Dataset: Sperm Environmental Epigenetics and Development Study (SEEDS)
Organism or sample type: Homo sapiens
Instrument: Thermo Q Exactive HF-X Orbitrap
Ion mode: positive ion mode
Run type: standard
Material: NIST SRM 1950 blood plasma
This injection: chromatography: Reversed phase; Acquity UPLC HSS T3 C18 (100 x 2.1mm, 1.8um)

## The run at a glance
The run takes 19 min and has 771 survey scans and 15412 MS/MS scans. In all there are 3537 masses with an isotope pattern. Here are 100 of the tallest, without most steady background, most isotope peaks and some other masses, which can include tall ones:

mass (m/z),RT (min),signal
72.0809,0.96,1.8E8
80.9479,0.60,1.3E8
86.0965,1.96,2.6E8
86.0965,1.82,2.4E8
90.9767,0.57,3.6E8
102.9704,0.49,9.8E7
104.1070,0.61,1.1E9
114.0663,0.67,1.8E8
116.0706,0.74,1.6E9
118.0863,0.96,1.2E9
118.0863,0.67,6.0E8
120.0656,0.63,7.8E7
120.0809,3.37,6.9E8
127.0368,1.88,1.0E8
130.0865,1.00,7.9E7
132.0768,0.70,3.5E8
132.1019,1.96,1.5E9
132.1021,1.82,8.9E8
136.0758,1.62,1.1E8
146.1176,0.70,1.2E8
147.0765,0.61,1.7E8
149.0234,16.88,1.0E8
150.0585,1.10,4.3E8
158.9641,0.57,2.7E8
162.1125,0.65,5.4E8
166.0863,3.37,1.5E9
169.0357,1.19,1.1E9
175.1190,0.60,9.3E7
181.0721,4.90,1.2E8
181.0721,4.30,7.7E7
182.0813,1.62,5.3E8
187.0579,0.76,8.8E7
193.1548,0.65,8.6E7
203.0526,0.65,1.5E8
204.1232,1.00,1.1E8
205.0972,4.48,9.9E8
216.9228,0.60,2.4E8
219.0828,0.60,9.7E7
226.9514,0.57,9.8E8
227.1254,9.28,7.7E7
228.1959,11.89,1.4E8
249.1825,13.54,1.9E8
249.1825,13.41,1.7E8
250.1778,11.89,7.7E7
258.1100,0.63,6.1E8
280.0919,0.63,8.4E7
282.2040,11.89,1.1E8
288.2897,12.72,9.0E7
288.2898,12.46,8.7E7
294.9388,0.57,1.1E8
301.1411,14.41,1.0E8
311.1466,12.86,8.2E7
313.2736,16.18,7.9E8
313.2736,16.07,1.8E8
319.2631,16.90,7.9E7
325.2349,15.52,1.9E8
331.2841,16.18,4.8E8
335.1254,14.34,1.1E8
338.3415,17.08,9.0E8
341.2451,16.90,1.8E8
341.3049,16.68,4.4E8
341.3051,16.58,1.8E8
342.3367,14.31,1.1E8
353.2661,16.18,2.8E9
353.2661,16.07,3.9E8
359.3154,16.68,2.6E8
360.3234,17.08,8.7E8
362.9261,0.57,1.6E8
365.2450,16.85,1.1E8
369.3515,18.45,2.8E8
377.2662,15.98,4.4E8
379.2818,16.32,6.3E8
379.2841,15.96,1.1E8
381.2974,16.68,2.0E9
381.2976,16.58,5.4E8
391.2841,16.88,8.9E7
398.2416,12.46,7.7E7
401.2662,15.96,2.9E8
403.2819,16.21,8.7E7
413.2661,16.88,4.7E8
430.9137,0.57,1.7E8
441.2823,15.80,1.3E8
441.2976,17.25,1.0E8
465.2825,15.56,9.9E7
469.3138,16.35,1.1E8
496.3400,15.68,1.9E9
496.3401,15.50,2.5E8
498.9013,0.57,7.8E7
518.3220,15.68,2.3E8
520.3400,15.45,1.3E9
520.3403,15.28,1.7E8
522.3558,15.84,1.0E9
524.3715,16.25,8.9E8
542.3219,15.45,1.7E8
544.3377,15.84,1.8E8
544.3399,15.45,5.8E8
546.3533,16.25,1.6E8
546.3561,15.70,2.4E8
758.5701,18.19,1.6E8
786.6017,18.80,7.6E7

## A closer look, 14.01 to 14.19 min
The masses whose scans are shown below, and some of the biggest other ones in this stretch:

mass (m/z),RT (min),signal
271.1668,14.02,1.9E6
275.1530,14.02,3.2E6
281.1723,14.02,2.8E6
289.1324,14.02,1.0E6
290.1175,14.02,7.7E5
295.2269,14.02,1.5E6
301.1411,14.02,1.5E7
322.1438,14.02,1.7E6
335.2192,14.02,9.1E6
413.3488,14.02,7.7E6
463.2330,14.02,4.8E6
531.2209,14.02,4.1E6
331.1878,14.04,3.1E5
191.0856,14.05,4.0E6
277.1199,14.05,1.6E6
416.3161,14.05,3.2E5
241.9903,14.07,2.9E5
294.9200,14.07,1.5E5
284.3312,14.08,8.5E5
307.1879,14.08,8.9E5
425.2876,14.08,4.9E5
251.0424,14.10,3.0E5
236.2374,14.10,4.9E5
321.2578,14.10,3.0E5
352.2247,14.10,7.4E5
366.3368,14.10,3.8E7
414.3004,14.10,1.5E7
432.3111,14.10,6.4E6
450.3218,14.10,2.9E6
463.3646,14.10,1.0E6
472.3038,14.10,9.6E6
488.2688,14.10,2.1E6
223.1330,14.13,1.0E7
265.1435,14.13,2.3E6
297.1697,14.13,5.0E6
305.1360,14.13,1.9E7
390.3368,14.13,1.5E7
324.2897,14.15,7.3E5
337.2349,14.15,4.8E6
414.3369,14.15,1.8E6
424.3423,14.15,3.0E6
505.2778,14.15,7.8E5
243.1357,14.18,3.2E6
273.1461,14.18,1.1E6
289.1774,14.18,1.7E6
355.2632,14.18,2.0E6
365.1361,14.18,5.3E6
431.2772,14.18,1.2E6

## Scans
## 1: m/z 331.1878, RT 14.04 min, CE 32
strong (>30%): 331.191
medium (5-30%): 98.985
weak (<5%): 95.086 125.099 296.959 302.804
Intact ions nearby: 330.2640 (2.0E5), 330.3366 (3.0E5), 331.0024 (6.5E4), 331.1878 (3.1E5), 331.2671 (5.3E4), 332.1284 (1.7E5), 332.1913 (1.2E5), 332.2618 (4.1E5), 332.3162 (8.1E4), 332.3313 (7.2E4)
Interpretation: Small ions: 95.086 C7H11+. Tentative formulas, best first: C18H28NaO4+, score 0.14.

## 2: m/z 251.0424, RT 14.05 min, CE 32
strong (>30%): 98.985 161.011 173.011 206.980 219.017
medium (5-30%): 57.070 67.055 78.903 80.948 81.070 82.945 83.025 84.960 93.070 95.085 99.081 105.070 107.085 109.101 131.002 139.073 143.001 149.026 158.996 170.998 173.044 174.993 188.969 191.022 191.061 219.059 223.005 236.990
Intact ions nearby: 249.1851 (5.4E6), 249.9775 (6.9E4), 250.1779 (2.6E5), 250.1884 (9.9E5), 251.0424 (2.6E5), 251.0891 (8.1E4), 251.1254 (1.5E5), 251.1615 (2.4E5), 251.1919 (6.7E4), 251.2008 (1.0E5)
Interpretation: Likely metal adduct ion. The spectrum may be mixed.

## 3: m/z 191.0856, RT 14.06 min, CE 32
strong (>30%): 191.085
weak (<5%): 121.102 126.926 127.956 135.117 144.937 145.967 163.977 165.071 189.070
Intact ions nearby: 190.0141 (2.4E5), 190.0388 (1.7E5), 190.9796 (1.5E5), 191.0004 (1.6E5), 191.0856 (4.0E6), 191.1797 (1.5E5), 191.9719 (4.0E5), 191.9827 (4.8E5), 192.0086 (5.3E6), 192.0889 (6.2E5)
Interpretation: Unassigned.

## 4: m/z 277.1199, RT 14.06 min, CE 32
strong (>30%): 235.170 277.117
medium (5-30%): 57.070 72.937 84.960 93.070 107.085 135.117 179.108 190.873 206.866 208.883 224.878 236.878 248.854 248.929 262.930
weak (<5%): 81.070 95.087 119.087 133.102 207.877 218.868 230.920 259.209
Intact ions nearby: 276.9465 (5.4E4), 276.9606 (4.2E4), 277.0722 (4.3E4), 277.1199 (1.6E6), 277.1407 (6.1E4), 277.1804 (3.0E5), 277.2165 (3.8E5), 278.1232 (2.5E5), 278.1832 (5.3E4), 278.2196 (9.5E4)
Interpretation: Small ions: 135.117 C10H15+, 107.085 C8H11+, 93.070 C7H9+, 57.070 C4H9+.

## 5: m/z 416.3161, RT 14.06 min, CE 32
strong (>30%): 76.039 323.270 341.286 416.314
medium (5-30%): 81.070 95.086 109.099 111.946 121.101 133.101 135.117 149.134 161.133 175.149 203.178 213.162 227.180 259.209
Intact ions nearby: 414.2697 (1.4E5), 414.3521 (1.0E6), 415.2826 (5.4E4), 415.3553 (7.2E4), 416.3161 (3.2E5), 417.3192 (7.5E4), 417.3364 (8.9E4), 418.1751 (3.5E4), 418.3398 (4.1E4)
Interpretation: The ion is C26H42NO3+.

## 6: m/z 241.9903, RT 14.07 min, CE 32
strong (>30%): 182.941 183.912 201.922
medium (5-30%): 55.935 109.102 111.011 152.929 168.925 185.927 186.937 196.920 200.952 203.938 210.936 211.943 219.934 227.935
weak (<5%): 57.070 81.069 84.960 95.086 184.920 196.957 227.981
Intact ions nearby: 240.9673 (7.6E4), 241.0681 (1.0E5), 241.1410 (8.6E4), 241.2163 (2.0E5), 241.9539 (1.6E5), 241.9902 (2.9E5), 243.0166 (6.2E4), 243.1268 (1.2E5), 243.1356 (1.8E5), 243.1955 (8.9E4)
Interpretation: Likely inorganic or metal-containing ion.

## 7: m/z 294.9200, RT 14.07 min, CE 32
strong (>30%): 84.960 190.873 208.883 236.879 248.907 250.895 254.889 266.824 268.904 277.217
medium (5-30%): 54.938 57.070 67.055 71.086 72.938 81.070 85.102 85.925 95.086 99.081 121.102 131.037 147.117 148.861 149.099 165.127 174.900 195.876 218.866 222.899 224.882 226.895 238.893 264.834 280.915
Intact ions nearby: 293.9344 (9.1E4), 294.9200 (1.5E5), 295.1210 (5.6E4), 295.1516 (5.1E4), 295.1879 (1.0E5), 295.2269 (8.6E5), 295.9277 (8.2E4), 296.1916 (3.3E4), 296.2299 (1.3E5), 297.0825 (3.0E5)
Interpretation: Likely inorganic or metal-containing ion. A better scan would help confirm this. The spectrum may be mixed.

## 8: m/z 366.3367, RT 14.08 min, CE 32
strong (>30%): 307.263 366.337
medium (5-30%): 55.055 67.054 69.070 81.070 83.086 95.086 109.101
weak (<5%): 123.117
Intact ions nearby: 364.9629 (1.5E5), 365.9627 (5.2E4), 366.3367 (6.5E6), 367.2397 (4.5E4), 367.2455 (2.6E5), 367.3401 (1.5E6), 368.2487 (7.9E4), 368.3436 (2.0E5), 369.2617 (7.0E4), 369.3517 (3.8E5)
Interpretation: A weak lead: FA 18:2 ester of choline, C23H44NO2, [M]+.
Peak assignments:
- 55.055 C4H7+
- 67.054 C5H7+
- 69.070 C5H9+
- 81.070 C6H9+
- 83.086 C6H11+
- 95.086 C7H11+
- 109.101 C8H13+
- 123.117 C9H15+
- 307.263 C20H35O2+ (loss of C3H9N)
- 366.337 precursor

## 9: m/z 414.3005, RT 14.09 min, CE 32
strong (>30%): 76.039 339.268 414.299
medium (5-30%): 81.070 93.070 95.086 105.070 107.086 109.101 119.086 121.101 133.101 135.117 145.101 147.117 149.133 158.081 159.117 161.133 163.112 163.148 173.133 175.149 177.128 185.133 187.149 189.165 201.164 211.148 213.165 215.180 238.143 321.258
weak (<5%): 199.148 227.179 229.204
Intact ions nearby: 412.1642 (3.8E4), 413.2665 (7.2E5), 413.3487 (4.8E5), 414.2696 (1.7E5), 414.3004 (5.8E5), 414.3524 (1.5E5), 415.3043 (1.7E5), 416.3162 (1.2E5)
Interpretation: The ion is C26H40NO3+.
Peak assignments:
- 76.039 C2H6NO2+
- 81.070 C6H9+
- 93.070 C7H9+
- 95.086 C7H11+
- 105.070 C8H9+
- 107.086 C8H11+
- 109.101 C8H13+
- 119.086 C9H11+
- 121.101 C9H13+
- 133.101 C10H13+
- 135.117 C10H15+
- 145.101 C11H13+
- 147.117 C11H15+
- 149.133 C11H17+
- 158.081 C7H12NO3+
- 159.117 C12H15+
- 161.133 C12H17+
- 163.112 C11H15O+
- 163.148 C12H19+
- 173.133 C13H17+
- 175.149 C13H19+
- 177.128 C12H17O+
- 185.133 C14H17+
- 187.149 C14H19+
- 189.165 C14H21+
- 199.148 C15H19+
- 201.164 C15H21+
- 211.148 C16H19+
- 215.180 C16H23+
- 227.179 C17H23+
- 321.258 C24H33+ (loss of C2H7NO3)
- 339.268 C24H35O+ (loss of C2H5NO2)
- 414.299 precursor

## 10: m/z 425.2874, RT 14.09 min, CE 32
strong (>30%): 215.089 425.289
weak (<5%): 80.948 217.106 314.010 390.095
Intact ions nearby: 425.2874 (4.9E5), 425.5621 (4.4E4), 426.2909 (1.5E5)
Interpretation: Ion formula probably C22H42NaO6+.
Peak assignments:
- 215.089 C8H16NaO5+
- 217.106 C10H17O5+
- 425.289 precursor

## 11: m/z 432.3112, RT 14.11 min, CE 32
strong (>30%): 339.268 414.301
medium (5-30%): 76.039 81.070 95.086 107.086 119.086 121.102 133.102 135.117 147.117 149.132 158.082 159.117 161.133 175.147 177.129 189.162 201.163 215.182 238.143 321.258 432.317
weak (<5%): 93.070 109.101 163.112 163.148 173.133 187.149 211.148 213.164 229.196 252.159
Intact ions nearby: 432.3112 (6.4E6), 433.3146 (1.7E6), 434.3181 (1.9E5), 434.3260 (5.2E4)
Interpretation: Level 2: Glycoursodeoxycholic acid | C26H43NO5 | [M+H-H2O]+ | C(=O)(CCC(C)C1CCC2C3C(O)CC4CC(O)CCC4(C)C3CCC12C)NCC(=O)O.
Peak assignments:
- 76.039 C2H6NO2+
- 81.070 C6H9+
- 93.070 C7H9+
- 95.086 C7H11+
- 107.086 C8H11+
- 109.101 C8H13+
- 119.086 C9H11+
- 121.102 C9H13+
- 133.102 C10H13+
- 135.117 C10H15+
- 147.117 C11H15+
- 149.132 C11H17+
- 158.082 C7H12NO3+ (piece *C(C)CCC(=O)NCC(=O)O)
- 159.117 C12H15+
- 161.133 C12H17+
- 163.112 C11H15O+
- 163.148 C12H19+
- 173.133 C13H17+
- 187.149 C14H19+
- 201.163 C15H21+
- 211.148 C16H19+
- 213.164 C16H21+
- 229.196 C17H25+
- 252.159 C14H22NO3+
- 321.258 C24H33+
- 339.268 C24H35O+ (loss of C2H7NO3)
- 414.301 C26H40NO3+ (loss of H2O)

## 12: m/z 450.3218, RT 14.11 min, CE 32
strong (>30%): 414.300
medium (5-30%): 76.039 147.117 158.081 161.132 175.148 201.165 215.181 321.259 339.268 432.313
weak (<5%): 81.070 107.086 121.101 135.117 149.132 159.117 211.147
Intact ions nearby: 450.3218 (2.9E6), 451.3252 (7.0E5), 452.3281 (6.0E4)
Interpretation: Comes out with scan 11, and together they fit one molecule, C26H43NO5, as [M+H-H2O]+ there and [M+H]+ here. [M+H]+, C26H43NO5, CC(CCC(=O)NCC(=O)O)C1CCC2C3C(O)CC4CC(O)CCC4(C)C3CCC12C, Glycoursodeoxycholic acid [level 2] The isomer glycodeoxycholic acid (CC(CCC(=O)NCC(=O)O)C1CCC2C3CCC4CC(O)CCC4(C)C3CC(O)C12C) fits about as well.
Peak assignments:
- 76.039 C2H6NO2+
- 81.070 C6H9+
- 107.086 C8H11+
- 121.101 C9H13+
- 135.117 C10H15+
- 147.117 C11H15+
- 149.132 C11H17+
- 158.081 C7H12NO3+
- 159.117 C12H15+
- 161.132 C12H17+
- 175.148 C13H19+
- 201.165 C15H21+
- 211.147 C16H19+
- 321.259 C24H33+
- 339.268 C24H35O+
- 414.300 C26H40NO3+ (loss of 2 H2O)
- 432.313 C26H42NO4+ (loss of H2O)

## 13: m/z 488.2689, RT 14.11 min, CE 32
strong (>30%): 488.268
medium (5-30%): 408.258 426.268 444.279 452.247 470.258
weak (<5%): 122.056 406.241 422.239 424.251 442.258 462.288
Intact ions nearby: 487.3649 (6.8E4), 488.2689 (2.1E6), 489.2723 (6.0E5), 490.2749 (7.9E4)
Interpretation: Mass differences fit H2O to 470.258, 2 H2O to 452.247, CO2 to 444.279.

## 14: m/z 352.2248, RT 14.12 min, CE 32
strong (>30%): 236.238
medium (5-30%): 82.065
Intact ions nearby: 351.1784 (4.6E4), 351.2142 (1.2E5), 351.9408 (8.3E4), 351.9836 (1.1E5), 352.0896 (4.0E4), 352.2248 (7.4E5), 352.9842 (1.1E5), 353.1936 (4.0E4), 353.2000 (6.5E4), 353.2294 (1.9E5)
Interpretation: The ion is C16H35NO5P+. Much of the strong signal is not assigned to this ion.

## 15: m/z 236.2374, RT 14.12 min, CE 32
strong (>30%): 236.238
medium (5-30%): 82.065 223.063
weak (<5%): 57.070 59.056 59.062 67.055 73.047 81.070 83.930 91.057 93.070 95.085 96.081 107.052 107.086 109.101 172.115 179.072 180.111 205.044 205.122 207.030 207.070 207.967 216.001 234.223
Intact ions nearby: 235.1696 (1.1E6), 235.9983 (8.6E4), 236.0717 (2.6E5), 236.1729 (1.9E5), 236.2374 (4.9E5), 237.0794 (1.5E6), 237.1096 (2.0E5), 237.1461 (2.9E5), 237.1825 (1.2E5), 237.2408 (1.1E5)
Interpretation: The ion is C16H30N+. May be an in-source fragment. The spectrum may be mixed.

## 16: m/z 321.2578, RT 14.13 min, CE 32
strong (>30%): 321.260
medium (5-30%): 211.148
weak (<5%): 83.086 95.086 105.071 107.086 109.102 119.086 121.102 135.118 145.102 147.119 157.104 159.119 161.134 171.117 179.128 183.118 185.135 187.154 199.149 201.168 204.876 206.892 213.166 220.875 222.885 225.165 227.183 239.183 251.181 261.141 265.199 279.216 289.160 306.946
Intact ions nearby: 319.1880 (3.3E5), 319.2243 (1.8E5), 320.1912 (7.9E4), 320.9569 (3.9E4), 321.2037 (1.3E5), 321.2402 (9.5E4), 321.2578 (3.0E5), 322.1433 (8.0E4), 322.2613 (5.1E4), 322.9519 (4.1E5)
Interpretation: Appears at about the same time as scan 11, which has this ion among its fragments, so it may be a piece broken off in the ion source. Without that clue: The ion is C24H33+. May be an in-source fragment.

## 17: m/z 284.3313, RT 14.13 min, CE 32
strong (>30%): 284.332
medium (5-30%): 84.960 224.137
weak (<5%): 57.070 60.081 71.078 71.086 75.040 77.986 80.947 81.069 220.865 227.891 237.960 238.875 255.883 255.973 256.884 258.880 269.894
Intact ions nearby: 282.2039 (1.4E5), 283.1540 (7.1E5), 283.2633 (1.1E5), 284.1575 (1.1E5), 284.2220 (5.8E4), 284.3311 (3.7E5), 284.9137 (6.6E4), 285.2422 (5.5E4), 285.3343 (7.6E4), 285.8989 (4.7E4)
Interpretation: Ion formula probably C19H42N+. This spectrum alone may not be enough to confirm it.

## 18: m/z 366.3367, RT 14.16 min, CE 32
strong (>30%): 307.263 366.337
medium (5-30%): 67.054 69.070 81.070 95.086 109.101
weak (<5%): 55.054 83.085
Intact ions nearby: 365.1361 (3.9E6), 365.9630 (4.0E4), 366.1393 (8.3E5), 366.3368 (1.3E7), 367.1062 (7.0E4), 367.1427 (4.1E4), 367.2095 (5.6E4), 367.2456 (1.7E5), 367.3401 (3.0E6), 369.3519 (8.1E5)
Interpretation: A weak lead: FA 18:2 ester of choline, C23H44NO2, [M]+.
Peak assignments:
- 55.054 C4H7+
- 67.054 C5H7+
- 69.070 C5H9+
- 81.070 C6H9+
- 83.085 C6H11+
- 95.086 C7H11+
- 109.101 C8H13+
- 307.263 C20H35O2+ (loss of C3H9N)
- 366.337 precursor

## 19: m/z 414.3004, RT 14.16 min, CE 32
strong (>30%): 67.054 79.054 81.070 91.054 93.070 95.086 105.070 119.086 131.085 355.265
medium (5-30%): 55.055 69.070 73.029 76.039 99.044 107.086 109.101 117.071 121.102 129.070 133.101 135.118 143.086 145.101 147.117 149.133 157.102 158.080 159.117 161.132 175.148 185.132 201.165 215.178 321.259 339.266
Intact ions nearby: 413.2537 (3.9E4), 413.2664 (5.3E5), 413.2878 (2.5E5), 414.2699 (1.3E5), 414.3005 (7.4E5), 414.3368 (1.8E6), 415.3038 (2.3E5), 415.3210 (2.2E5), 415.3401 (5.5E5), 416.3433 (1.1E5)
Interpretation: Appears at about the same time as scan 11, and the two masses fit one molecule, C26H43NO5, as [M+H-H2O]+ there and [M+H-2H2O]+ here. That would make the ion C26H40NO3+.
Peak assignments:
- 55.055 C4H7+
- 67.054 C5H7+
- 69.070 C5H9+
- 73.029 C3H5O2+
- 76.039 C2H6NO2+
- 79.054 C6H7+
- 81.070 C6H9+
- 91.054 C7H7+
- 93.070 C7H9+
- 95.086 C7H11+
- 99.044 C5H7O2+
- 105.070 C8H9+
- 107.086 C8H11+
- 109.101 C8H13+
- 117.071 C9H9+
- 119.086 C9H11+
- 121.102 C9H13+
- 129.070 C10H9+
- 131.085 C10H11+
- 133.101 C10H13+
- 135.118 C10H15+
- 143.086 C11H11+
- 145.101 C11H13+
- 147.117 C11H15+
- 149.133 C11H17+
- 157.102 C12H13+
- 159.117 C12H15+
- 161.132 C12H17+
- 175.148 C13H19+
- 185.132 C14H17+
- 201.165 C15H21+
- 355.265 C24H35O2+ (loss of C2H5NO)

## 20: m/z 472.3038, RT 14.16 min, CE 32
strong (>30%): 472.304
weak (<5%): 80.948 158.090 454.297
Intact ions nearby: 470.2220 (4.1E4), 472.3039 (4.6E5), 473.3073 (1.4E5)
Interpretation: The ion is C26H43NNaO5+. A better scan would help confirm this.

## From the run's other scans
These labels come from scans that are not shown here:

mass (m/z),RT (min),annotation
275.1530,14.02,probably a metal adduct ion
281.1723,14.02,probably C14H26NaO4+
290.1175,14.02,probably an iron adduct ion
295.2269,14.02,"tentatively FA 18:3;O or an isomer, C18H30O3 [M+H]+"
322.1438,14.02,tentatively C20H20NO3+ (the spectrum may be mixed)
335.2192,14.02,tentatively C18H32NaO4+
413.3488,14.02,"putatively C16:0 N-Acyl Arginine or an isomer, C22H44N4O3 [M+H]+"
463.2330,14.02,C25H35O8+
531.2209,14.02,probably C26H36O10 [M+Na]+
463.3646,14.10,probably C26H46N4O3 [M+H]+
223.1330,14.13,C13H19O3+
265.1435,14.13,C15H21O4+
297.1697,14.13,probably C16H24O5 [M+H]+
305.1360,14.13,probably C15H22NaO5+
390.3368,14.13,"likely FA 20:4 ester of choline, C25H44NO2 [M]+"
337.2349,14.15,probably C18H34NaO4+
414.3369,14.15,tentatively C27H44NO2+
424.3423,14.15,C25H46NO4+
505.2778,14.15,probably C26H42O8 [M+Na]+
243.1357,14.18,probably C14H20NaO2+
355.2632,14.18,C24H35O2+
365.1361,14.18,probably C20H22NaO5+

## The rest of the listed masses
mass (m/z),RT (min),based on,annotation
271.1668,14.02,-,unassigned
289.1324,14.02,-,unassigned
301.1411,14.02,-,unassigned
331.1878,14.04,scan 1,unassigned
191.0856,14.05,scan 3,unassigned
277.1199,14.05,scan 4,unassigned
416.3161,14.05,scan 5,probably C26H42NO3+
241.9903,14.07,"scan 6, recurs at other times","probably an inorganic or metal-containing ion (perhaps background, or a peak's tail)"
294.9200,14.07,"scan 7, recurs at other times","probably an inorganic or metal-containing ion (perhaps background, or a peak's tail)"
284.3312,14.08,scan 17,tentatively C19H42N+
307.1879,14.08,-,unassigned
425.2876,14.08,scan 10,tentatively C22H42NaO6+
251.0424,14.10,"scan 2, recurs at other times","probably a metal adduct ion (perhaps background, or a peak's tail)"
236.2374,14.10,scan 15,probably C16H30N+ (the spectrum may be mixed)
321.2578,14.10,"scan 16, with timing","C24H33+, probably an in-source fragment of the molecule that gives 450.3218 (putatively Glycoursodeoxycholic acid or an isomer)"
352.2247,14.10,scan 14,probably C16H35NO5P+ (the spectrum may be mixed)
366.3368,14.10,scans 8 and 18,"tentatively FA 18:2 ester of choline, C23H44NO2 [M]+"
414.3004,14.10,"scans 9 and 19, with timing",probably [M+H-2H2O]+ of the molecule that gives 450.3218 (putatively Glycoursodeoxycholic acid or an isomer)
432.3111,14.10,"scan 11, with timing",probably [M+H-H2O]+ of the molecule that gives 450.3218 (putatively Glycoursodeoxycholic acid or an isomer)
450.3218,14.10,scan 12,"putatively Glycoursodeoxycholic acid or an isomer, C26H43NO5 [M+H]+"
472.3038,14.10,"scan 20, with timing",probably [M+Na]+ of the molecule that gives 450.3218 (putatively Glycoursodeoxycholic acid or an isomer)
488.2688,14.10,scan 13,unassigned
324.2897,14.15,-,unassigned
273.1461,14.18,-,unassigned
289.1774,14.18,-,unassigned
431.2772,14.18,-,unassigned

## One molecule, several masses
- At 14.10 min, 5 masses probably come from one molecule, putatively Glycoursodeoxycholic acid or an isomer (C26H43NO5): 450.3218 [M+H]+, 472.3038 [M+Na]+, 432.3111 [M+H-H2O]+, 414.3004 [M+H-2H2O]+ and 321.2578 fragment.